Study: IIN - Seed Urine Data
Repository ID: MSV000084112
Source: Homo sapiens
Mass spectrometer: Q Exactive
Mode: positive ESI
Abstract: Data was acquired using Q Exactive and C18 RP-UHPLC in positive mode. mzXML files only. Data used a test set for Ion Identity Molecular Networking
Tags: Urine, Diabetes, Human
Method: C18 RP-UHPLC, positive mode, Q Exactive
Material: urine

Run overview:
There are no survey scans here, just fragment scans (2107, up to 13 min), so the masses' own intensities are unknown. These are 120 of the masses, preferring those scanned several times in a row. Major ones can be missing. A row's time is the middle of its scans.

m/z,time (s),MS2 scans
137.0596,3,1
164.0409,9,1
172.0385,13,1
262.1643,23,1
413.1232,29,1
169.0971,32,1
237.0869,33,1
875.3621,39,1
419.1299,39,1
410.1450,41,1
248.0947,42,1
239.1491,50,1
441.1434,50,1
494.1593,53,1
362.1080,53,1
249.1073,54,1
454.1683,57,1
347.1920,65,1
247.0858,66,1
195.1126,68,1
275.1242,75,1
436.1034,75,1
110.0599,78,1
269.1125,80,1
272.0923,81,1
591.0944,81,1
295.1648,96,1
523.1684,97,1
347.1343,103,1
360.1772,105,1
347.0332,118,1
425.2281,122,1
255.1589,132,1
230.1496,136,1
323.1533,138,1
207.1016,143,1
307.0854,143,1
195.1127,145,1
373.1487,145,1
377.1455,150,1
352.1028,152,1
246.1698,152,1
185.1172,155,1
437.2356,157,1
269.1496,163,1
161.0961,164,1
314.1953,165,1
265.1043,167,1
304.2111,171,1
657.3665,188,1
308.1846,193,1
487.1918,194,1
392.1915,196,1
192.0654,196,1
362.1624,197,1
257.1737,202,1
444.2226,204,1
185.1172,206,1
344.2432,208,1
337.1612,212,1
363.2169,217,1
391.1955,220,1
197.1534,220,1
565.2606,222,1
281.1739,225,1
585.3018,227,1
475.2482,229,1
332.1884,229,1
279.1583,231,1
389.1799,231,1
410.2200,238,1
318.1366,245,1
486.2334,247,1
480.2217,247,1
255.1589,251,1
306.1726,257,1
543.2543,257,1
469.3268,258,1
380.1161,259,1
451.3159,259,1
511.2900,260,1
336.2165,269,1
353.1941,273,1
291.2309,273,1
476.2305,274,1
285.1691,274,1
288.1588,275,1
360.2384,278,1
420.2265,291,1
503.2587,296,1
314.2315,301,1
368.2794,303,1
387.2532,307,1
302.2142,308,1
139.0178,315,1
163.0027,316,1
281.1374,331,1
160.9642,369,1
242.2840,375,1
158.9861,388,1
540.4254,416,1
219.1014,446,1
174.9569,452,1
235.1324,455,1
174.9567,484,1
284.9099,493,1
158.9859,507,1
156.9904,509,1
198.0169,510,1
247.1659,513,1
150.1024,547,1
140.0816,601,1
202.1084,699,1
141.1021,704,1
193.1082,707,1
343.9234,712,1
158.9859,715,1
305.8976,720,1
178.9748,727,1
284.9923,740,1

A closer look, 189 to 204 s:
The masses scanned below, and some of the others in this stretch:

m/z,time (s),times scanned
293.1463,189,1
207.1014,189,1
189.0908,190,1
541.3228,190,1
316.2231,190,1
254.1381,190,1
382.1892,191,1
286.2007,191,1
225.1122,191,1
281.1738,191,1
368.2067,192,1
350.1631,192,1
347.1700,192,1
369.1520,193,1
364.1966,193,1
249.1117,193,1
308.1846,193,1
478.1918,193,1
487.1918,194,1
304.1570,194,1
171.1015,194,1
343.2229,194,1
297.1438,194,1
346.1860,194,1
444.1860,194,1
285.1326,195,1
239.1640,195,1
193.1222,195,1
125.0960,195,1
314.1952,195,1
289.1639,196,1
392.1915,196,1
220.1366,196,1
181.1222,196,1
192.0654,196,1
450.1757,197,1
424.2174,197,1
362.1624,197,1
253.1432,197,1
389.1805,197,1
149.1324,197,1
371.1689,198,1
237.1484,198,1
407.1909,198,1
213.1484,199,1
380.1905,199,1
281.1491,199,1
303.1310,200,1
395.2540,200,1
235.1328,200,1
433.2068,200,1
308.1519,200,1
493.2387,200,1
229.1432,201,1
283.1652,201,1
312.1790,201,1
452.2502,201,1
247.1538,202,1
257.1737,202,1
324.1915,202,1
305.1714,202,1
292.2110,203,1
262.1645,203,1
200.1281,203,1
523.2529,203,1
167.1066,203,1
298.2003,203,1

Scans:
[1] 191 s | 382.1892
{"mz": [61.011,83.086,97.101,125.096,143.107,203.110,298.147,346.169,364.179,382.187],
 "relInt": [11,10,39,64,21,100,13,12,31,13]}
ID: Best ion formula, uncertain: C16H32NO7S+. Estimated probability 0.51.
Fragment ions:
61.011 C2H5S+
83.086 C6H11+
97.101 C7H13+
125.096 C8H13O+
143.107 C8H15O2+
203.110 C10H19O2S+ loss of C6H13NO5
298.147 C15H24NO3S+
346.169 C16H28NO5S+ loss of 2 H2O
364.179 C16H30NO6S+ loss of H2O
382.187 precursor

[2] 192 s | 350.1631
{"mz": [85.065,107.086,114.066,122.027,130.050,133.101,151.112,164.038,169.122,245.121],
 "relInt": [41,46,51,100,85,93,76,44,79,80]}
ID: Ion C15H28NO6S+, likely [M+H]+ of C15H27NO6S; structure open. Estimated probability 0.94. Class: Carboxylic acids and derivatives.
Fragment ions:
85.065 C5H9O+
107.086 C8H11+
122.027 C3H8NO2S+
130.050 C5H8NO3+
133.101 C10H13+
151.112 C10H15O+ loss of C5H13NO5S
164.038 C5H10NO3S+ loss of C10H18O3
169.122 C10H17O2+ loss of C5H11NO4S
245.121 C12H21O3S+ loss of C3H7NO3

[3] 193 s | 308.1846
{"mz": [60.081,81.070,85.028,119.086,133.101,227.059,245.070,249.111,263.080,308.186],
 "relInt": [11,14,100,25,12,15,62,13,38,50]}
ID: Best ion formula, uncertain: C15H27NNaO4+. Another ion of the same compound would help confirm this. Estimated probability 0.76.
Fragment ions:
60.081 C3H10N+
81.070 C6H9+
85.028 C4H5O2+
119.086 C9H11+
133.101 C10H13+
308.186 precursor

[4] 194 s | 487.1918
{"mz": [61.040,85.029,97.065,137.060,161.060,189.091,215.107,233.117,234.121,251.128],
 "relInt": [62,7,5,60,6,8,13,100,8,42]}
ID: Low-mass fragments fit 85.029 C4H5O2+. Ranked ion formulas (unconfirmed): C21H31N2O11+, score 0.48. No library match.

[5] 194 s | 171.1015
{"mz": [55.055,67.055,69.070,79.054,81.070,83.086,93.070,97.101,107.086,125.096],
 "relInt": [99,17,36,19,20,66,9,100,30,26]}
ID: Ion formula C9H15O3+; adduct and structure open. Estimated probability 1.00. Class: Lactones.
Fragment ions:
55.055 C4H7+ loss of C5H8O3
67.055 C5H7+ loss of C4H8O3
69.070 C5H9+ loss of C4H6O3
79.054 C6H7+ loss of C3H8O3
81.070 C6H9+ loss of C3H6O3
83.086 C6H11+ loss of C3H4O3
93.070 C7H9+ loss of C2H6O3
97.101 C7H13+ loss of C2H2O3
107.086 C8H11+ loss of CH2O2 + H2O
125.096 C8H13O+ loss of CH2O2

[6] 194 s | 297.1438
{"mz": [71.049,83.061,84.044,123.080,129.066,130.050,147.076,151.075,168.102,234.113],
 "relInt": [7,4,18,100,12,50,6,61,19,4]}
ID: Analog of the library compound (NC(=O)CCC(NC(=O)CCc1ccccc1)C(=O)O); mass difference +18.0106, +H2O. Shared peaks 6, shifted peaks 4. Ion formula C14H21N2O5+. Reads as water added: a hydrated form, or a less dehydrated ion of the same compound. The scaffold is a hypothesis.
Fragment ions:
83.061 C4H7N2+
84.044 C4H6NO+
123.080 C8H11O+ loss of C6H10N2O4
129.066 C5H9N2O2+ loss of C9H12O3
130.050 C5H8NO3+ loss of C9H13NO2
147.076 C5H11N2O3+ loss of C9H10O2
151.075 C9H11O2+ loss of C5H10N2O3
168.102 C9H14NO2+ loss of C5H7NO3

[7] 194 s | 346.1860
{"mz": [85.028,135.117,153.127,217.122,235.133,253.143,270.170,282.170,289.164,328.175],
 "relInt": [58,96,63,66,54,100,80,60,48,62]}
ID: Ion formula C16H28NO7+; adduct and structure open. Estimated probability 0.99.
Fragment ions:
85.028 C4H5O2+
135.117 C10H15+
153.127 C10H17O+ loss of C6H11NO6
217.122 C14H17O2+
235.133 C14H19O3+
253.143 C14H21O4+ loss of C2H7NO3
270.170 C14H24NO4+ loss of C2H4O3
282.170 C15H24NO4+ loss of CH2O2 + H2O
289.164 C14H25O6+ loss of C2H3NO
328.175 C16H26NO6+ loss of H2O

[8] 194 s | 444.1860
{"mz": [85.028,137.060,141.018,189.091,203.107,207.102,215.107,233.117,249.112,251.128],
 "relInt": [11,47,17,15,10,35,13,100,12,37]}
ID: Ion C20H30NO10+, likely [M+NH4]+ of C20H26O10; structure open. Estimated probability 0.96. Class: Organooxygen compounds.
Possible structures for C20H26O10 [M+NH4]+ (probability):
delta-CEHC glucuronide, Cc1cc(OC2OC(C(=O)O)C(O)C(O)C2O)cc2c1OC(C)(CCC(=O)O)CC2: 13%
other: 87%
Fragment ions:
85.028 C4H5O2+
137.060 C8H9O2+
141.018 C6H5O4+
189.091 C12H13O2+
203.107 C13H15O2+
207.102 C12H15O3+
215.107 C14H15O2+
233.117 C14H17O3+
249.112 C14H17O4+ loss of C6H13NO6
251.128 C14H19O4+ loss of C6H11NO6

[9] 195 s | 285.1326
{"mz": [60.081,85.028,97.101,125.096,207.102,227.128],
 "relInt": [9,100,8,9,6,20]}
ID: Ion formula C14H21O6+; adduct and structure open. Estimated probability 0.94.
Fragment ions:
85.028 C4H5O2+
97.101 C7H13+ loss of C7H8O6
125.096 C8H13O+ loss of C6H8O5
207.102 C12H15O3+ loss of C2H6O3
227.128 C12H19O4+ loss of C2H2O2

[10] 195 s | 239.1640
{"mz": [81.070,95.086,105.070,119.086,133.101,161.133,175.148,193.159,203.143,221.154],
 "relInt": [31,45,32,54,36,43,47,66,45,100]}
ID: Ion formula C14H23O3+; adduct and structure open. Estimated probability 1.00.
Fragment ions:
81.070 C6H9+ loss of C8H14O3
95.086 C7H11+ loss of C7H12O3
105.070 C8H9+ loss of C6H14O3
119.086 C9H11+ loss of C5H12O3
133.101 C10H13+ loss of C4H10O3
161.133 C12H17+ loss of C2H6O3
175.148 C13H19+ loss of CH2O2 + H2O
193.159 C13H21O+ loss of CH2O2
203.143 C14H19O+ loss of 2 H2O
221.154 C14H21O2+ loss of H2O

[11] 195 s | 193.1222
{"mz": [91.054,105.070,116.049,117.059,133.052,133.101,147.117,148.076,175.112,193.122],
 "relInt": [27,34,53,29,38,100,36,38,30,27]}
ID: Ion formula C12H17O2+; adduct and structure open. Estimated probability 0.91.
Fragment ions:
91.054 C7H7+ loss of C5H10O2
105.070 C8H9+ loss of C4H8O2
133.101 C10H13+ loss of C2H4O2
147.117 C11H15+ loss of CH2O2
175.112 C12H15O+ loss of H2O
193.122 precursor

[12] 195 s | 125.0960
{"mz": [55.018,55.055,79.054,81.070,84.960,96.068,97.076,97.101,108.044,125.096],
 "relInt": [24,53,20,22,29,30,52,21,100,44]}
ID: Ion formula C8H13O+; adduct and structure open.

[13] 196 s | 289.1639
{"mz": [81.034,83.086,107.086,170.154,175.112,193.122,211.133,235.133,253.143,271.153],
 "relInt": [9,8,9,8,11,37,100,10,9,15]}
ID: Ion formula C14H25O6+; adduct and structure open. Estimated probability 0.99.
Fragment ions:
81.034 C5H5O+
83.086 C6H11+
107.086 C8H11+ loss of C6H14O6
175.112 C12H15O+
193.122 C12H17O2+
211.133 C12H19O3+ loss of C2H6O3
235.133 C14H19O3+ loss of 3 H2O
253.143 C14H21O4+ loss of 2 H2O
271.153 C14H23O5+ loss of H2O

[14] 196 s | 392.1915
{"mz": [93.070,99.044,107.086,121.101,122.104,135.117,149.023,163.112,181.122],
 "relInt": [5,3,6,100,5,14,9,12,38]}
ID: Ion C17H30NO9+, likely [M+NH4]+ of C17H26O9; structure open. Estimated probability 0.95.
Fragment ions:
93.070 C7H9+
107.086 C8H11+
121.101 C9H13+
135.117 C10H15+
149.023 C8H5O3+
163.112 C11H15O+
181.122 C11H17O2+

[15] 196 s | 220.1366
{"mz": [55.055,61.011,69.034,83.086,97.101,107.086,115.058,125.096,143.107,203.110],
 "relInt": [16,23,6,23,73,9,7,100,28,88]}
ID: Ion formula C10H22NO2S+; adduct and structure open. Estimated probability 0.96. Class: Lactones.
Fragment ions:
55.055 C4H7+ loss of C6H15NO2S
61.011 C2H5S+ loss of C8H17NO2
69.034 C4H5O+
83.086 C6H11+ loss of C4H11NO2S
97.101 C7H13+ loss of C3H9NO2S
107.086 C8H11+
115.058 C6H11S+ loss of C4H11NO2
125.096 C8H13O+
143.107 C8H15O2+ loss of C2H7NS
203.110 C10H19O2S+ loss of NH3

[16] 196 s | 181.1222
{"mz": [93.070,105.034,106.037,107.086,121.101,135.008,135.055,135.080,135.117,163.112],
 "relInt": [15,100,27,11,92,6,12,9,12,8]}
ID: Ion formula C11H17O2+; adduct and structure open.

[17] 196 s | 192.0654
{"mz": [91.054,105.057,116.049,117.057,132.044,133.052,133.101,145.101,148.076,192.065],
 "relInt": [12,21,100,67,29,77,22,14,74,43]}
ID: Ion C10H10NO3+, likely [M+H]+ of C10H9NO3; structure open. Estimated probability 0.99. Class: Indoles and derivatives.
Possible structures for C10H9NO3 [M+H]+ (probability):
1-Methoxyindole-3-carboxylic acid, COn1cc(C(=O)O)c2ccccc21: 43%
2-methoxyindole-1-carboxylic acid, COc1cc2ccccc2n1C(=O)O: 3%
other: 54%
Fragment ions:
91.054 C7H7+ loss of C3H3NO3
105.057 C7H7N+•
116.049 C8H6N+ loss of C2H4O3
117.057 C8H7N+•
132.044 C8H6NO+ loss of C2H4O2
133.052 C8H7NO+•
148.076 C9H10NO+ loss of CO2
192.065 precursor

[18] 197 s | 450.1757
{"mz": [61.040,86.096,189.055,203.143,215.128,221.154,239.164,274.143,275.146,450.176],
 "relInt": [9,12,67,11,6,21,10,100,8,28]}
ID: Ion C22H28NO9+, likely [M+H]+ of C22H27NO9; structure open. Estimated probability 0.96.
Possible structures for C22H27NO9 [M+H]+ (probability):
O=C(O)C1OC(Oc2cc(C=CC=CC(=O)N3CCCCC3)ccc2O)C(O)C(O)C1O: 19%
O=C(O)C1OC(Oc2ccc(C=CC=CC(=O)N3CCCCC3)cc2O)C(O)C(O)C1O (in silico): 7%
other: 74%
Fragment ions:
86.096 C5H12N+
189.055 C11H9O3+
203.143 C14H19O+
215.128 C11H19O4+
221.154 C14H21O2+
239.164 C14H23O3+
274.143 C16H20NO3+ loss of C6H8O6
450.176 precursor

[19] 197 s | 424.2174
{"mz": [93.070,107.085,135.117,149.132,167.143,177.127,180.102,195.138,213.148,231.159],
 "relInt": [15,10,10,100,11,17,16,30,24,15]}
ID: Ion C18H34NO10+, likely [M+NH4]+ of C18H30O10; structure open. Estimated probability 1.00.
Fragment ions:
93.070 C7H9+
107.085 C8H11+
135.117 C10H15+
149.132 C11H17+
167.143 C11H19O+
177.127 C12H17O+
180.102 C10H14NO2+
195.138 C12H19O2+
213.148 C12H21O3+
231.159 C12H23O4+ loss of C6H11NO6

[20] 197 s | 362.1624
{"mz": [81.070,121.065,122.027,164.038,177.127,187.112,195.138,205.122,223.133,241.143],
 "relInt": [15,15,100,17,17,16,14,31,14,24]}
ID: Ion C16H28NO6S+, likely [M+H]+ of C16H27NO6S; structure open. Estimated probability 0.90. Class: Carboxylic acids and derivatives.
Fragment ions:
81.070 C6H9+
121.065 C8H9O+
122.027 C3H8NO2S+
164.038 C5H10NO3S+ loss of C11H18O3
177.127 C12H17O+ loss of C4H11NO5S
187.112 C13H15O+
195.138 C12H19O2+ loss of C4H9NO4S
205.122 C13H17O2+
223.133 C13H19O3+ loss of C3H9NO3S
241.143 C13H21O4+ loss of C3H7NO2S

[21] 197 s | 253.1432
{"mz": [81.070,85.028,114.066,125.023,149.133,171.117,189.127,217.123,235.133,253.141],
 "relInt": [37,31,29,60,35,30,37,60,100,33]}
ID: Formula only (level 4): ion C14H21O4+; adduct uncertain.
Fragment ions:
81.070 C6H9+ loss of C8H12O4
85.028 C4H5O2+ loss of C10H16O2
125.023 C6H5O3+ loss of C8H16O
149.133 C11H17+ loss of C3H4O4
171.117 C13H15+
189.127 C13H17O+ loss of CH2O2 + H2O
217.123 C14H17O2+ loss of 2 H2O
235.133 C14H19O3+ loss of H2O
253.141 precursor

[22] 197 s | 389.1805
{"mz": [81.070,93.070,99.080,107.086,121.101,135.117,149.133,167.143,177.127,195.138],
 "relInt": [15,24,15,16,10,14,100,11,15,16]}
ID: Appears at about the same time as scan 19, and the two masses fit one molecule, C18H30O10, as [M+NH4]+ there and [M+H-H2O]+ here. The ion is then C18H29O9+.
Fragment ions:
81.070 C6H9+
93.070 C7H9+
99.080 C6H11O+
107.086 C8H11+
121.101 C9H13+
135.117 C10H15+
149.133 C11H17+
167.143 C11H19O+
177.127 C12H17O+
195.138 C12H19O2+ loss of C6H10O7

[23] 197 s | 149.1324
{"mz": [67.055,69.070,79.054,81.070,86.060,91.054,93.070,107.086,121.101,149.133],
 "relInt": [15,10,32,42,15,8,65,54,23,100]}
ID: Ion formula C11H17+; adduct and structure open. Estimated probability 1.00.
Fragment ions:
67.055 C5H7+ loss of C6H10
69.070 C5H9+ loss of C6H8
79.054 C6H7+ loss of C5H10
81.070 C6H9+ loss of C5H8
91.054 C7H7+ loss of C4H10
93.070 C7H9+ loss of C4H8
107.086 C8H11+ loss of C3H6
121.101 C9H13+ loss of C2H4
149.133 precursor

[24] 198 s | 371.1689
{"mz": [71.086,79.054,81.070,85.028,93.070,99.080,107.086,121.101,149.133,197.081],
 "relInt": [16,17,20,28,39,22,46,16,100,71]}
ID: Comes out with scan 19, and together they fit one molecule, C18H30O10, as [M+NH4]+ there and [M+H-2H2O]+ here. The ion is then C18H27O8+.
Fragment ions:
71.086 C5H11+
79.054 C6H7+
81.070 C6H9+
85.028 C4H5O2+
93.070 C7H9+
99.080 C6H11O+
107.086 C8H11+
121.101 C9H13+
149.133 C11H17+
197.081 C10H13O4+ loss of C8H14O4

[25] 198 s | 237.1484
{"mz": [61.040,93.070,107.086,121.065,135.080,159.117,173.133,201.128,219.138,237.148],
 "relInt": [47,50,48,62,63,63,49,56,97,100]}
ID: Ion C14H21O3+, likely [M+H]+ of C14H20O3; structure open. Estimated probability 0.85.
Fragment ions:
93.070 C7H9+ loss of C7H12O3
107.086 C8H11+ loss of C6H10O3
121.065 C8H9O+ loss of C6H12O2
135.080 C9H11O+ loss of C5H10O2
159.117 C12H15+ loss of C2H6O3
173.133 C13H17+ loss of CH2O2 + H2O
201.128 C14H17O+ loss of 2 H2O
219.138 C14H19O2+ loss of H2O
237.148 precursor

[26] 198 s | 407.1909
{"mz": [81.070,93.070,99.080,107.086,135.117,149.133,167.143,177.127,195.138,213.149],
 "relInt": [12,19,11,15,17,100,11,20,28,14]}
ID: Appears at about the same time as scan 19, and the two masses fit one molecule, C18H30O10, as [M+NH4]+ there and [M+H]+ here. The ion is then C18H31O10+.
Fragment ions:
81.070 C6H9+
93.070 C7H9+
99.080 C6H11O+
107.086 C8H11+
135.117 C10H15+
149.133 C11H17+
167.143 C11H19O+
177.127 C12H17O+
195.138 C12H19O2+
213.149 C12H21O3+ loss of C6H10O7

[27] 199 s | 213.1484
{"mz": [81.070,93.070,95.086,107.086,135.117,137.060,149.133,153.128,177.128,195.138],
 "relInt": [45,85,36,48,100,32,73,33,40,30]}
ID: Ion formula C12H21O3+; adduct and structure open. Estimated probability 1.00.
Fragment ions:
81.070 C6H9+ loss of C6H12O3
93.070 C7H9+ loss of C5H12O3
95.086 C7H11+ loss of C5H10O3
107.086 C8H11+ loss of C4H10O3
135.117 C10H15+ loss of C2H6O3
149.133 C11H17+ loss of CH2O2 + H2O
153.128 C10H17O+ loss of C2H4O2
177.128 C12H17O+ loss of 2 H2O
195.138 C12H19O2+ loss of H2O

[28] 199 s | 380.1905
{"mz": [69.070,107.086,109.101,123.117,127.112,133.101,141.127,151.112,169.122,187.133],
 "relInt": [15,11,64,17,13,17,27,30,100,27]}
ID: Ion C16H30NO9+, likely [M+NH4]+ of C16H26O9; structure open. Estimated probability 0.95.
Fragment ions:
69.070 C5H9+
107.086 C8H11+
109.101 C8H13+
123.117 C9H15+
127.112 C8H15O+
133.101 C10H13+
141.127 C9H17O+
151.112 C10H15O+
169.122 C10H17O2+
187.133 C10H19O3+ loss of C6H11NO6

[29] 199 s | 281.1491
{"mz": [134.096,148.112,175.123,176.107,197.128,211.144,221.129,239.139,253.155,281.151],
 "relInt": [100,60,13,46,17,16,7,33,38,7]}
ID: Ion C14H21N2O4+, likely [M+H]+ of C14H20N2O4; structure open. Estimated probability 0.72. Class: Carboxylic acids and derivatives.
Possible structures for C14H20N2O4 [M+H]+ (probability):
CC(=O)NC(CCCCn1c(C)ccc1C=O)C(=O)O (in silico): 14%
CC(=O)NC1C=CC(CCC(NC(C)=O)C(=O)O)C=C1: 9%
CC(=O)NC(CCCCn1cccc1C(C)=O)C(=O)O (in silico): 4%
other: 73%
Fragment ions:
134.096 C9H12N+ loss of C5H9NO4
148.112 C10H14N+ loss of C4H7NO4
175.123 C11H15N2+ loss of C3H6O4
176.107 C11H14NO+ loss of C3H7NO3
197.128 C10H17N2O2+ loss of C4H4O2
211.144 C11H19N2O2+ loss of C3H2O2
221.129 C12H17N2O2+ loss of C2H4O2
239.139 C12H19N2O3+ loss of C2H2O
253.155 C13H21N2O3+ loss of CO
281.151 precursor

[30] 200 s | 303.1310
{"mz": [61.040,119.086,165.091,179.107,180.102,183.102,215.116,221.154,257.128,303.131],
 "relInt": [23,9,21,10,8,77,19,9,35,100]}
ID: Elutes with scan 29, and the two masses fit one molecule, C14H20N2O4, as [M+H]+ there and [M+Na]+ here. So this ion is probably C14H20N2NaO4+.
Fragment ions:
119.086 C9H11+ loss of C5H9N2NaO4
165.091 C10H13O2+ loss of C4H7N2NaO2
179.107 C11H15O2+ loss of C3H5N2NaO2
180.102 C10H14NO2+ loss of C4H6NNaO2
183.102 C10H15O3+ loss of C4H5N2NaO
215.116 C11H16N2NaO+ loss of C3H4O3
303.131 precursor

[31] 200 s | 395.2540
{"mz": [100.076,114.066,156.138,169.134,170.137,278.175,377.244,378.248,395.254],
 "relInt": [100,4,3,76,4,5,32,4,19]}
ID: Best ion formula, uncertain: C21H35N2O5+. Estimated probability 0.73.
Fragment ions:
100.076 C5H10NO+
169.134 C9H17N2O+
278.175 C16H24NO3+ loss of C5H11NO2
377.244 C21H33N2O4+ loss of H2O
395.254 precursor

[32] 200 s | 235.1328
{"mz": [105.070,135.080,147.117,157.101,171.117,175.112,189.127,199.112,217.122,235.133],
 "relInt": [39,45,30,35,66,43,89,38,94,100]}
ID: Ion formula C14H19O3+; adduct and structure open. Estimated probability 1.00.
Fragment ions:
105.070 C8H9+ loss of C6H10O3
135.080 C9H11O+ loss of C5H8O2
147.117 C11H15+ loss of C3H4O3
157.101 C12H13+ loss of C2H6O3
171.117 C13H15+ loss of CH2O2 + H2O
175.112 C12H15O+ loss of C2H4O2
189.127 C13H17O+ loss of CH2O2
199.112 C14H15O+ loss of 2 H2O
217.122 C14H17O2+ loss of H2O
235.133 precursor

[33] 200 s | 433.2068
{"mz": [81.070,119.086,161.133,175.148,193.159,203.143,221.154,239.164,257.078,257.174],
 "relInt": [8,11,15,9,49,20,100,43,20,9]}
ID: Ion C20H33O10+, likely [M+H]+ of C20H32O10; structure open. Estimated probability 0.80.
Fragment ions:
81.070 C6H9+
119.086 C9H11+
161.133 C12H17+
175.148 C13H19+
193.159 C13H21O+
203.143 C14H19O+
221.154 C14H21O2+
239.164 C14H23O3+ loss of C6H10O7
257.174 C14H25O4+ loss of C6H8O6

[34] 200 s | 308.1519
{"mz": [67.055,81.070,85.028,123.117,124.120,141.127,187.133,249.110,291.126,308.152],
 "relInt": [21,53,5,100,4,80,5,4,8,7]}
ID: Ion formula C13H26NO5S+; adduct and structure open. Estimated probability 0.95.
Fragment ions:
67.055 C5H7+
81.070 C6H9+
85.028 C4H5O2+
123.117 C9H15+ loss of C4H11NO5S
141.127 C9H17O+ loss of C4H9NO4S
187.133 C10H19O3+ loss of C3H7NO2S
291.126 C13H23O5S+ loss of NH3
308.152 precursor

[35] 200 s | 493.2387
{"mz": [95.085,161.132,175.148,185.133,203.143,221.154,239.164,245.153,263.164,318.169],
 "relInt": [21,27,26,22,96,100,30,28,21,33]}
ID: Ranked ion formulas (unconfirmed): C21H37N2O11+, score 0.55. If C21H37N2O11+: assigned ions: 318.169 C18H24NO4+, 263.164 C16H23O3+, 245.153 C16H21O2+, 239.164 C14H23O3+, 221.154 C14H21O2+, 203.143 C14H19O+, 185.133 C14H17+, 175.148 C13H19+, 161.132 C12H17+, 95.085 C7H11+. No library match.

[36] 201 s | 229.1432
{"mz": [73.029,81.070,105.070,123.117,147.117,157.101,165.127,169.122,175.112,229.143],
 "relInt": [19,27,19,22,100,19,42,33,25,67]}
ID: C12H20O4, [M+H]+: FA 12:2;O2 or an isomer (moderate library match). Class: fatty acid.
Fragment ions:
81.070 C6H9+ loss of C6H12O4
105.070 C8H9+
123.117 C9H15+ loss of C3H6O4
147.117 C11H15+
157.101 C12H13+
165.127 C11H17O+ loss of CH2O2 + H2O
175.112 C12H15O+ loss of 3 H2O
229.143 precursor

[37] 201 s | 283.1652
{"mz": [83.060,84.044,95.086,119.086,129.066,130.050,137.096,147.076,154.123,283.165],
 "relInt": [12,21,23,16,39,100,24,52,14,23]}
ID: Ion formula C14H23N2O4+; adduct and structure open. Estimated probability 0.99. Class: Carboxylic acids and derivatives.
Fragment ions:
83.060 C4H7N2+
84.044 C4H6NO+ loss of C10H17NO3
95.086 C7H11+ loss of C7H12N2O4
119.086 C9H11+ loss of C5H12N2O4
129.066 C5H9N2O2+ loss of C9H14O2
130.050 C5H8NO3+ loss of C9H15NO
137.096 C9H13O+ loss of C5H10N2O3
147.076 C5H11N2O3+ loss of C9H12O
154.123 C9H16NO+ loss of C5H7NO3
283.165 precursor

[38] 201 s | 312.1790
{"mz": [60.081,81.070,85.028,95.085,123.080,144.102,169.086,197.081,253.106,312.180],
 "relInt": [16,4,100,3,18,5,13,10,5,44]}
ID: Ion C16H26NO5+, likely [M+H]+ of C16H25NO5; structure open. Estimated probability 0.73.
Fragment ions:
60.081 C3H10N+
81.070 C6H9+
85.028 C4H5O2+
123.080 C8H11O+ loss of C8H15NO4
144.102 C7H14NO2+ loss of C9H12O3
169.086 C9H13O3+ loss of C7H13NO2
197.081 C10H13O4+ loss of C6H13NO
253.106 C13H17O5+ loss of C3H9N
312.180 precursor

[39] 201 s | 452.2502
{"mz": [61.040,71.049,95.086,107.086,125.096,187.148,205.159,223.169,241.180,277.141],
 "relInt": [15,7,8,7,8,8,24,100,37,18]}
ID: Ion C20H38NO10+, likely [M+NH4]+ of C20H34O10; structure open. Estimated probability 0.80.
Fragment ions:
71.049 C4H7O+
95.086 C7H11+
107.086 C8H11+
125.096 C8H13O+
187.148 C14H19+
205.159 C14H21O+
223.169 C14H23O2+
241.180 C14H25O3+

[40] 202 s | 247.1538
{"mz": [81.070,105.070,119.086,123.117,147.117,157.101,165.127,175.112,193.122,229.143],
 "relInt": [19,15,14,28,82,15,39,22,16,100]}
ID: Ion C12H23O5+, likely [M+H]+ of C12H22O5; structure open. Estimated probability 0.99.
Possible structures for C12H22O5 [M+H]+ (probability):
3-hydroxydodecanedioic acid, O=C(O)CCCCCCCCC(O)CC(=O)O: 43%
6-hydroxydodecanedioic acid, O=C(O)CCCCCC(O)CCCCC(=O)O: 8%
5-hydroxydodecanedioic acid, O=C(O)CCCCCCC(O)CCCC(=O)O: 5%
other: 44%
Fragment ions:
81.070 C6H9+ loss of C6H14O5
105.070 C8H9+
119.086 C9H11+
123.117 C9H15+ loss of C3H8O5
147.117 C11H15+
157.101 C12H13+
165.127 C11H17O+
175.112 C12H15O+
193.122 C12H17O2+ loss of 3 H2O
229.143 C12H21O4+ loss of H2O

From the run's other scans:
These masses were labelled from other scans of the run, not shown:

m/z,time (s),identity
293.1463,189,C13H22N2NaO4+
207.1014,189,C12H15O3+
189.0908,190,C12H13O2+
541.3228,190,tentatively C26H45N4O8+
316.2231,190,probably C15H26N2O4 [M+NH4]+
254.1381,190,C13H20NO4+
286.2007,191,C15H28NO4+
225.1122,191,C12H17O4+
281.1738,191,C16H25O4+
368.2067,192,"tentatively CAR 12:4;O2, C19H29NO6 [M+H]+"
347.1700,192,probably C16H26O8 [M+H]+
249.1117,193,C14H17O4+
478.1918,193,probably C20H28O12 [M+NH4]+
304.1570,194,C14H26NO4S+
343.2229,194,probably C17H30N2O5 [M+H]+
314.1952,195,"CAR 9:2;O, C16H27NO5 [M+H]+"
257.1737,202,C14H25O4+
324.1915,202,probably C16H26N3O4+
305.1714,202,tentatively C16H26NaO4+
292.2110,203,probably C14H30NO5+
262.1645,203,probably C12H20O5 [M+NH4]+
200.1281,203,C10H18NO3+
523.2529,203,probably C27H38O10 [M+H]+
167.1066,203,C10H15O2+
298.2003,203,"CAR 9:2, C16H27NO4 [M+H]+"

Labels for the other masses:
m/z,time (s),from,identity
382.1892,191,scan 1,tentatively C16H32NO7S+
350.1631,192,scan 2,probably C15H27NO6S [M+H]+
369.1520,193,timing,probably [M+Na]+ of the molecule that gives 347.1700 (C16H26O8)
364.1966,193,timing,probably [M+NH4]+ of the molecule that gives 347.1700 (C16H26O8)
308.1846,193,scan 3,tentatively C15H27NNaO4+
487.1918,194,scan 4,unlabelled
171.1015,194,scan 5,C9H15O3+
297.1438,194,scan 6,C14H21N2O5+
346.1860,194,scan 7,C16H28NO7+
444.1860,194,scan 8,probably C20H26O10 [M+NH4]+
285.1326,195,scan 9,C14H21O6+
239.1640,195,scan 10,C14H23O3+
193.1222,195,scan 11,C12H17O2+
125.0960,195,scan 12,probably C8H13O+
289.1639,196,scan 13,C14H25O6+
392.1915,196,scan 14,probably C17H26O9 [M+NH4]+
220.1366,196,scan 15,C10H22NO2S+
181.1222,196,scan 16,probably C11H17O2+
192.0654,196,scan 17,probably C10H9NO3 [M+H]+
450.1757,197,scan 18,probably C22H27NO9 [M+H]+
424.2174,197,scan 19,probably C18H30O10 [M+NH4]+
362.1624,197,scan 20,probably C16H27NO6S [M+H]+
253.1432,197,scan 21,C14H21O4+
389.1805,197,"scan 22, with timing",probably [M+H-H2O]+ of the molecule that gives 424.2174 (C18H30O10)
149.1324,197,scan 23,C11H17+
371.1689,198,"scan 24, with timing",probably [M+H-2H2O]+ of the molecule that gives 424.2174 (C18H30O10)
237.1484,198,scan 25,probably C14H20O3 [M+H]+
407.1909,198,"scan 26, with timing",probably [M+H]+ of the molecule that gives 424.2174 (C18H30O10)
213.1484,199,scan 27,C12H21O3+
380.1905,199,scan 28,probably C16H26O9 [M+NH4]+
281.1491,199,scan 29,probably C14H20N2O4 [M+H]+
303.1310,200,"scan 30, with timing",probably [M+Na]+ of the molecule that gives 281.1491 (C14H20N2O4)
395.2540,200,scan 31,tentatively C21H35N2O5+
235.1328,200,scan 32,C14H19O3+
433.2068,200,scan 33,probably C20H32O10 [M+H]+
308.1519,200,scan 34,C13H26NO5S+
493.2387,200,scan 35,unlabelled
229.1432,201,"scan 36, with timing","tentatively FA 12:2;O2 or an isomer, C12H20O4 [M+H]+, though it may just be [M+H-H2O]+ of the molecule that gives 247.1538 (C12H22O5)"
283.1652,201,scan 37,C14H23N2O4+
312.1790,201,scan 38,probably C16H25NO5 [M+H]+
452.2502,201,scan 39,probably C20H34O10 [M+NH4]+
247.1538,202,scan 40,probably C12H22O5 [M+H]+

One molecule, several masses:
- At 192 s, 3 masses probably come from one molecule, C16H26O8: 347.1700 [M+H]+, 369.1520 [M+Na]+ and 364.1966 [M+NH4]+.
- At 197 s, 4 masses probably come from one molecule, C18H30O10: 424.2174 [M+NH4]+, 407.1909 [M+H]+, 389.1805 [M+H-H2O]+ and 371.1689 [M+H-2H2O]+.
- At 199 s, 2 masses probably come from one molecule, C14H20N2O4: 281.1491 [M+H]+ and 303.1310 [M+Na]+.